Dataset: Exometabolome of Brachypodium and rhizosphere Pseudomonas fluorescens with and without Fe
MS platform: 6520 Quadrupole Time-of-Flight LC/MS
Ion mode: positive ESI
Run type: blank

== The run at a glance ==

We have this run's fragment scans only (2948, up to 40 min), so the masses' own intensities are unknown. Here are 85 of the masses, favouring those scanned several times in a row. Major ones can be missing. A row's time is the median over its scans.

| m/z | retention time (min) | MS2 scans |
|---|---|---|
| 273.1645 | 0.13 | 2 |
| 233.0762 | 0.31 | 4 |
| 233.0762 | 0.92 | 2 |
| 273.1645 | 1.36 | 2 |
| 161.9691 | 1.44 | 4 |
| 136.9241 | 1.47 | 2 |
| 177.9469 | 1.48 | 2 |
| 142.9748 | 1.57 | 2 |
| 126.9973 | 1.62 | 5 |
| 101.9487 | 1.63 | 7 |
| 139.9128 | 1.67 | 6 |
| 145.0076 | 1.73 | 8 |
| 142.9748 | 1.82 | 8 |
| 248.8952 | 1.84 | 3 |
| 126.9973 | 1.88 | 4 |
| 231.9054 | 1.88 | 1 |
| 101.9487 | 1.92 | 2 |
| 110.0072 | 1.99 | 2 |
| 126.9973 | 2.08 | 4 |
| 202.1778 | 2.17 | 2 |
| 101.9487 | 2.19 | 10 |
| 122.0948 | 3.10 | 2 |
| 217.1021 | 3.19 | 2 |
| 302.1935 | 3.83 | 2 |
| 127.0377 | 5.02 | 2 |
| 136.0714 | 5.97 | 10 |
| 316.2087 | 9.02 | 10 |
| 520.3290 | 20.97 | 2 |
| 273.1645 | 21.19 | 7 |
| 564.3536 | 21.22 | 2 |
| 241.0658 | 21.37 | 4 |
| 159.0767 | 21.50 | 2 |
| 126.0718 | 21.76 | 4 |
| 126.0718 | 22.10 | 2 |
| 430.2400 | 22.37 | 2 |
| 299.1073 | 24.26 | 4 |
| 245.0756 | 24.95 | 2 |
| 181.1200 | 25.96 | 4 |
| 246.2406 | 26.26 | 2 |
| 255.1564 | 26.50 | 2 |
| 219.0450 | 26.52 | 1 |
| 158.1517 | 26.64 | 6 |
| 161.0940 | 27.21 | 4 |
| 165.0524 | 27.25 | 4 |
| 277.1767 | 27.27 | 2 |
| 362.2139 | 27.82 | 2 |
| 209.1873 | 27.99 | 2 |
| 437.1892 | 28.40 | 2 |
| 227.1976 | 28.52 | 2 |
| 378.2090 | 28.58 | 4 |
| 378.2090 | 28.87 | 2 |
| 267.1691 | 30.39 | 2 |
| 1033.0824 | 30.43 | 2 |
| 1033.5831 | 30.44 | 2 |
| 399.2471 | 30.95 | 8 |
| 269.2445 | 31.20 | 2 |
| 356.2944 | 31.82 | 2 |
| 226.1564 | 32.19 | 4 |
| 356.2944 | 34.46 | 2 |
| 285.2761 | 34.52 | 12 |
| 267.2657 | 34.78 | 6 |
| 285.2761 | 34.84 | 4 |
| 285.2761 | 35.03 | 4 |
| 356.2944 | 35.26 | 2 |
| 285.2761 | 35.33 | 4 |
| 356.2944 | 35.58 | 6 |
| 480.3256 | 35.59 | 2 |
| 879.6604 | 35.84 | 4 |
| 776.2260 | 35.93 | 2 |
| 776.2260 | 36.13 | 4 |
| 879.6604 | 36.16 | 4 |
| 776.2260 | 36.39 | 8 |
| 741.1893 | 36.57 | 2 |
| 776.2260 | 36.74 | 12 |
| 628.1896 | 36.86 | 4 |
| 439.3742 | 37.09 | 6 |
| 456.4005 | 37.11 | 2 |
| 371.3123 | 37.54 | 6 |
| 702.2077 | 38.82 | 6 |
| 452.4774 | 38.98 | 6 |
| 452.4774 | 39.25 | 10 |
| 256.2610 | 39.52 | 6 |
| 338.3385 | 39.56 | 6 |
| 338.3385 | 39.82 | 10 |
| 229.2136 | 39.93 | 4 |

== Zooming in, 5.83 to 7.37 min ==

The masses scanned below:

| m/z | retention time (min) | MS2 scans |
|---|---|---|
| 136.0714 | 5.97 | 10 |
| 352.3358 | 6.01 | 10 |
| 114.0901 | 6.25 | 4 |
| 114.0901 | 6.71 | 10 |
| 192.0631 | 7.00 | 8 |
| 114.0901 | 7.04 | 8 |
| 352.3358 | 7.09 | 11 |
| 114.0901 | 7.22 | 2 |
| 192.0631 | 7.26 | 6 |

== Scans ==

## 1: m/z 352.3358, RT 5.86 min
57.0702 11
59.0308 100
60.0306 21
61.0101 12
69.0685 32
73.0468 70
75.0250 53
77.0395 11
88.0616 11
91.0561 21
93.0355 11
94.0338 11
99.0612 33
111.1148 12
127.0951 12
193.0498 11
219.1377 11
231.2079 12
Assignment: By mass alone: 111.1148 C8H15+, 69.0685 C5H9+, 57.0702 C4H9+.

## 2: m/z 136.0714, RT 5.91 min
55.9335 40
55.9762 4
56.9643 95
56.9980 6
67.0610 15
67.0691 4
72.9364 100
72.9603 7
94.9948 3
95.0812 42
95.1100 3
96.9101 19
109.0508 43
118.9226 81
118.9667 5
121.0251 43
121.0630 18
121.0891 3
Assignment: Best ion formula, uncertain: C6H11NNaO+. This ion alone may not settle the call. Much of the strong signal is not assigned to this ion.

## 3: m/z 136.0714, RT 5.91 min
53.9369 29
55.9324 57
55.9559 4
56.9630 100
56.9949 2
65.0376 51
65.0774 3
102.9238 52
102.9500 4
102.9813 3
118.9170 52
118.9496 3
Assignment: Best ion formula, uncertain: C6H11NNaO+. This ion alone may not settle the call. Much of the strong signal is not assigned to this ion.

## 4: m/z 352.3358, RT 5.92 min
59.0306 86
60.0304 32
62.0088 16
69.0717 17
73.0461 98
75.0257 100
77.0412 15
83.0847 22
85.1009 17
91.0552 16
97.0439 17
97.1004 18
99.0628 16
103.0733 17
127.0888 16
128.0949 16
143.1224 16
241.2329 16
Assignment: By mass alone: 97.1004 C7H13+, 85.1009 C6H13+, 83.0847 C6H11+.

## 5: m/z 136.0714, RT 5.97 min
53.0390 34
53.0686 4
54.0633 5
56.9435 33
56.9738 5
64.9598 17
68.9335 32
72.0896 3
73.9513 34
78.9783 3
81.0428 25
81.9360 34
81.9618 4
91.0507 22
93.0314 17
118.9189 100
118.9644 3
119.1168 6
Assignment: Best ion formula, uncertain: C6H11NNaO+. This ion alone may not settle the call. Much of the strong signal is not assigned to this ion.

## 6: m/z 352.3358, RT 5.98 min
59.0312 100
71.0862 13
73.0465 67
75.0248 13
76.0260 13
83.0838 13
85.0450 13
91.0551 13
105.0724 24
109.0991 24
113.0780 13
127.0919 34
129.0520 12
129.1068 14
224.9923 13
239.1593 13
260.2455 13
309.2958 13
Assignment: By mass alone: 83.0838 C6H11+.

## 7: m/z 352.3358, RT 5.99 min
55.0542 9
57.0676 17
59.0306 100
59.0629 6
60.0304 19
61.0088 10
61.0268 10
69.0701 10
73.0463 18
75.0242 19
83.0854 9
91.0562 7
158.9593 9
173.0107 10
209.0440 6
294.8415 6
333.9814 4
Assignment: By mass alone: 83.0854 C6H11+, 69.0701 C5H9+, 61.0268 C2H5O2+, 55.0542 C4H7+.

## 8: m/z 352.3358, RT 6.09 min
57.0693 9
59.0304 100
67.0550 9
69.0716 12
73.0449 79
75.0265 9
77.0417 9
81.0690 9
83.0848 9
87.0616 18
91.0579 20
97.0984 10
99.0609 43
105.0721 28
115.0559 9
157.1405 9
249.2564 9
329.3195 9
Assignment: By mass alone: 83.0848 C6H11+, 81.0690 C6H9+, 57.0693 C4H9+.

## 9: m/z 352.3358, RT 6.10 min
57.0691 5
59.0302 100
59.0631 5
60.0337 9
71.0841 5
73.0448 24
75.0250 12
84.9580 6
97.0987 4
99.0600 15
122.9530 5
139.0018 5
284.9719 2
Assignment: By mass alone: 71.0841 C5H11+, 57.0691 C4H9+.

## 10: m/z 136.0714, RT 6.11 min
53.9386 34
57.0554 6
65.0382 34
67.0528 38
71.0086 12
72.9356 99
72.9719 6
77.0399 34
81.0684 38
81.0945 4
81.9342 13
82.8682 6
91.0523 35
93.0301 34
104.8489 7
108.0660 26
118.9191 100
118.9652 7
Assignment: Best ion formula, uncertain: C6H11NNaO+. This ion alone may not settle the call. Much of the strong signal is not assigned to this ion.

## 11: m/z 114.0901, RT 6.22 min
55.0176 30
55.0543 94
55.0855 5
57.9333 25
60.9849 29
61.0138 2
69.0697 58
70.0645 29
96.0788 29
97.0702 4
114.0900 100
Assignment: The ion is C6H12NO+.
Peaks:
m/z 114.0900 C6H12NO+ (precursor)
m/z 70.0645 C4H8N+
m/z 69.0697 C5H9+
m/z 55.0543 C4H7+
m/z 55.0176 C3H3O+
Ranked candidates for C6H11NO [M+H]+:
28% Caprolactam, OC1=NCCCCC1
72% something else

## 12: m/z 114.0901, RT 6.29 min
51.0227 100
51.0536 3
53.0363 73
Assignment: The ion is C6H12NO+.
Peaks:
m/z 51.0227 C4H3+

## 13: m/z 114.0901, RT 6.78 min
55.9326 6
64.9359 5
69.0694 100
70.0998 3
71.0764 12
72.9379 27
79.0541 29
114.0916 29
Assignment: The ion is C6H12NO+.
Peaks:
m/z 114.0916 C6H12NO+ (precursor)
m/z 79.0541 C6H7+
m/z 69.0694 C5H9+

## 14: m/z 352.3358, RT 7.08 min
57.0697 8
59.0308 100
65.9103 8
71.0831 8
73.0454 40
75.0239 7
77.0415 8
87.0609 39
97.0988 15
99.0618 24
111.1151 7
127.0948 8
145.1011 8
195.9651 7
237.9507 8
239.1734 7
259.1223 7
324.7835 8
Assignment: By mass alone: 111.1151 C8H15+, 57.0697 C4H9+.

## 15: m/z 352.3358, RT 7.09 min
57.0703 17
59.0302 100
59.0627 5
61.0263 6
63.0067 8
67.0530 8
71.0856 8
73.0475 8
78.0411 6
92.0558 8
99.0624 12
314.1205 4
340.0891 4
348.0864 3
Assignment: By mass alone: 71.0856 C5H11+, 67.0530 C5H7+, 57.0703 C4H9+.

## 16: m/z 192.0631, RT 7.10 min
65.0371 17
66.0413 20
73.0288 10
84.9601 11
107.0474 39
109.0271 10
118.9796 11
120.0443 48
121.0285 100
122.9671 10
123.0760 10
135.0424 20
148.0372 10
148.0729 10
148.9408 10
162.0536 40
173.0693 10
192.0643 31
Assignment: C10H10NO3+; most likely C10H9NO3 as [M+H]+. No structure assigned. This scan alone may not settle the call.
Peaks:
m/z 192.0643 C10H10NO3+ (precursor)
m/z 162.0536 C9H8NO2+
m/z 148.0372 C8H6NO2+
m/z 135.0424 C8H7O2+
m/z 120.0443 C7H6NO+
m/z 109.0271 C6H5O2+
m/z 107.0474 C7H7O+
m/z 73.0288 C3H5O2+
m/z 65.0371 C5H5+

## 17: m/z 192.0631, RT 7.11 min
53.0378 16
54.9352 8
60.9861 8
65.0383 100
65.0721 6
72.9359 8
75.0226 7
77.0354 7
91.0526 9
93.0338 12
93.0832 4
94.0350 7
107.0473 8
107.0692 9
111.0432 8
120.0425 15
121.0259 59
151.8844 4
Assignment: Best ion formula, uncertain: C10H10NO3+. This scan alone may not settle the call.
Peaks:
m/z 120.0425 C7H6NO+
m/z 111.0432 C6H7O2+
m/z 107.0473 C7H7O+
m/z 91.0526 C7H7+
m/z 65.0383 C5H5+
m/z 53.0378 C4H5+

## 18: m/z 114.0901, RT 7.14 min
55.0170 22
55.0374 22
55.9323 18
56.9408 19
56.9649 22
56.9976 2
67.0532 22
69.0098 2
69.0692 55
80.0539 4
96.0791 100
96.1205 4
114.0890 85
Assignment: C6H12NO+; most likely C6H11NO as [M+H]+. No structure assigned.
Peaks:
m/z 96.0791 C6H10N+
m/z 69.0692 C5H9+
m/z 67.0532 C5H7+
m/z 55.0170 C3H3O+
Ranked candidates for C6H11NO [M+H]+:
11% Caprolactam, OC1=NCCCCC1
8% 5,5-dimethyloxolan-2-imine, CC1(C)CCC(=N)O1
5% 2-azabicyclo[2.2.1]heptan-1-ol, OC12CCC(CN1)C2
76% something else

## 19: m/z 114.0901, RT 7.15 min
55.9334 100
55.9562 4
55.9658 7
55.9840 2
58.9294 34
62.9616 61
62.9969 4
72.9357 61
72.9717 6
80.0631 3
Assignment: Best ion formula, uncertain: C6H12NO+. This scan alone may not settle the call. Much of the strong signal is not assigned to this ion.

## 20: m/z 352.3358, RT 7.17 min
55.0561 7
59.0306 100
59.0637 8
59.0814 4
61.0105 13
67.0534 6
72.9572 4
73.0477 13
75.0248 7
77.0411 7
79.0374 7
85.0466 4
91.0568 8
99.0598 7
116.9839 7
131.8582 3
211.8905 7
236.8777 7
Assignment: By mass alone: 79.0374 C2H7O3+, 67.0534 C5H7+.

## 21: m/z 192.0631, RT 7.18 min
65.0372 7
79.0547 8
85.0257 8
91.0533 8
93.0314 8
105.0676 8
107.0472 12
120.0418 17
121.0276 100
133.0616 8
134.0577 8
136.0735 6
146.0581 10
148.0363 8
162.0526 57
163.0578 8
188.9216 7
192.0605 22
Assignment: Best ion formula, uncertain: C10H10NO3+.
Peaks:
m/z 162.0526 C9H8NO2+
m/z 146.0581 C9H8NO+
m/z 136.0735 C8H10NO+
m/z 121.0276 C7H5O2+
m/z 107.0472 C7H7O+
m/z 91.0533 C7H7+
m/z 65.0372 C5H5+

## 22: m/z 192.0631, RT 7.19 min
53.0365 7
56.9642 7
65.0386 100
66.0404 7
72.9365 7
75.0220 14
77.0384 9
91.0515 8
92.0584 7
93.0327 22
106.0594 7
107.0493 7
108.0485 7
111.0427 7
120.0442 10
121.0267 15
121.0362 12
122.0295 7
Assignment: Best ion formula, uncertain: C10H10NO3+. This scan alone may not settle the call.
Peaks:
m/z 121.0267 C7H5O2+
m/z 120.0442 C7H6NO+
m/z 111.0427 C6H7O2+
m/z 93.0327 C6H5O+
m/z 77.0384 C6H5+
m/z 65.0386 C5H5+

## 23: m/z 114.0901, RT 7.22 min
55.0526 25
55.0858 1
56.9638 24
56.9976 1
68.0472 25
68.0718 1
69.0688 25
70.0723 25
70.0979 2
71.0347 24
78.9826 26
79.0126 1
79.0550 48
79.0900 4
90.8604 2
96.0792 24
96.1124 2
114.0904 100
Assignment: The ion is C6H12NO+. This scan alone may not settle the call.

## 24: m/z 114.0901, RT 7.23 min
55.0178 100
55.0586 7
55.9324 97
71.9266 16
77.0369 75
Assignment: Best ion formula, uncertain: C6H12NO+. Much of the strong signal is not assigned to this ion.

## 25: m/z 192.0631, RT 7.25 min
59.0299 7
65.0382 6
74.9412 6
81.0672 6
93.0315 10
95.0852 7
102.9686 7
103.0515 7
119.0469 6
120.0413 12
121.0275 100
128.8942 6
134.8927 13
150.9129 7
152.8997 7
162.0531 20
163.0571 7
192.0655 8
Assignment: Best ion formula, uncertain: C10H10NO3+.
Peaks:
m/z 192.0655 C10H10NO3+ (precursor)
m/z 162.0531 C9H8NO2+
m/z 121.0275 C7H5O2+
m/z 65.0382 C5H5+

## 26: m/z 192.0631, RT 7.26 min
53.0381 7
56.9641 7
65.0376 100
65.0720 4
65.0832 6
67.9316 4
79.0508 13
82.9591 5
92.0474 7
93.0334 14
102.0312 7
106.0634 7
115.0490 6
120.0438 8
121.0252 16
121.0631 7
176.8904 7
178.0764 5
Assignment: Best ion formula, uncertain: C10H10NO3+. This scan alone may not settle the call.
Peaks:
m/z 121.0631 C8H9O+
m/z 120.0438 C7H6NO+
m/z 106.0634 C7H8N+
m/z 93.0334 C6H5O+
m/z 65.0376 C5H5+
m/z 53.0381 C4H5+

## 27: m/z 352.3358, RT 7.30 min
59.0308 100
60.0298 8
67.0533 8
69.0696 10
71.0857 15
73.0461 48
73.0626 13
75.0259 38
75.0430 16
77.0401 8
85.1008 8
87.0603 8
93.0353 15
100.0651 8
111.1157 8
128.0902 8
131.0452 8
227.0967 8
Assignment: By mass alone: 111.1157 C8H15+, 85.1008 C6H13+, 75.0430 C3H7O2+, 71.0857 C5H11+, 69.0696 C5H9+, 67.0533 C5H7+.

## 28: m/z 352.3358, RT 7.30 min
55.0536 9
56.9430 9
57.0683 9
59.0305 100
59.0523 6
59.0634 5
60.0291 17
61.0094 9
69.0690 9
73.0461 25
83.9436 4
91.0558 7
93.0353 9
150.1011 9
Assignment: By mass alone: 69.0690 C5H9+, 55.0536 C4H7+.

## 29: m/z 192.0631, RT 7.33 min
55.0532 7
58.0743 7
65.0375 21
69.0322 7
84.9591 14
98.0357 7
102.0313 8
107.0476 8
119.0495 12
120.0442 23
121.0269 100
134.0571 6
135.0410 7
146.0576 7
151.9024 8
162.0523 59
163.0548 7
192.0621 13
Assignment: Best ion formula, uncertain: C10H10NO3+.
Peaks:
m/z 192.0621 C10H10NO3+ (precursor)
m/z 121.0269 C7H5O2+
m/z 120.0442 C7H6NO+
m/z 107.0476 C7H7O+
m/z 69.0322 C4H5O+
m/z 65.0375 C5H5+
m/z 55.0532 C4H7+

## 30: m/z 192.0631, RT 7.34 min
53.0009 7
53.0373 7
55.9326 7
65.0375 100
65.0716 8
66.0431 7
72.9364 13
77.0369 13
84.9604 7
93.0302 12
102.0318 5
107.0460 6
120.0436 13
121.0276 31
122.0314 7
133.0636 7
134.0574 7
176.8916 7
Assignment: Best ion formula, uncertain: C10H10NO3+. This scan alone may not settle the call.
Peaks:
m/z 133.0636 C9H9O+
m/z 121.0276 C7H5O2+
m/z 120.0436 C7H6NO+
m/z 77.0369 C6H5+
m/z 65.0375 C5H5+
m/z 53.0373 C4H5+
m/z 53.0009 C3HO+

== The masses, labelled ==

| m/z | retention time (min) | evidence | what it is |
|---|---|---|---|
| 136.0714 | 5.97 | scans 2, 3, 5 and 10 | tentatively C6H11NNaO+ (the spectrum may be mixed) |
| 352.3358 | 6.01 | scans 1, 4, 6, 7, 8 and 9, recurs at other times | unassigned (perhaps background, or a peak's tail) |
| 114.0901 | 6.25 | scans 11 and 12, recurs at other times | C6H12NO+ (perhaps background, or a peak's tail) |
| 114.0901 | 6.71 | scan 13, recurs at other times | C6H12NO+ (perhaps background, or a peak's tail) |
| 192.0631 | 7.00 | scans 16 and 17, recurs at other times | probably C10H9NO3 [M+H]+ (perhaps background, or a peak's tail) |
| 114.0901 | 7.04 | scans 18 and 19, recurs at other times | probably C6H11NO [M+H]+ (perhaps background, or a peak's tail) |
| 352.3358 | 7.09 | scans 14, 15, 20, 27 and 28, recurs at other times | unassigned (perhaps background, or a peak's tail) |
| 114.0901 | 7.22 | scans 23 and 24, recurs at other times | probably C6H12NO+ (perhaps background, or a peak's tail) |
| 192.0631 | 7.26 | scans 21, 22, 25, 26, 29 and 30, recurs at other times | tentatively C10H10NO3+ (perhaps background, or a peak's tail) |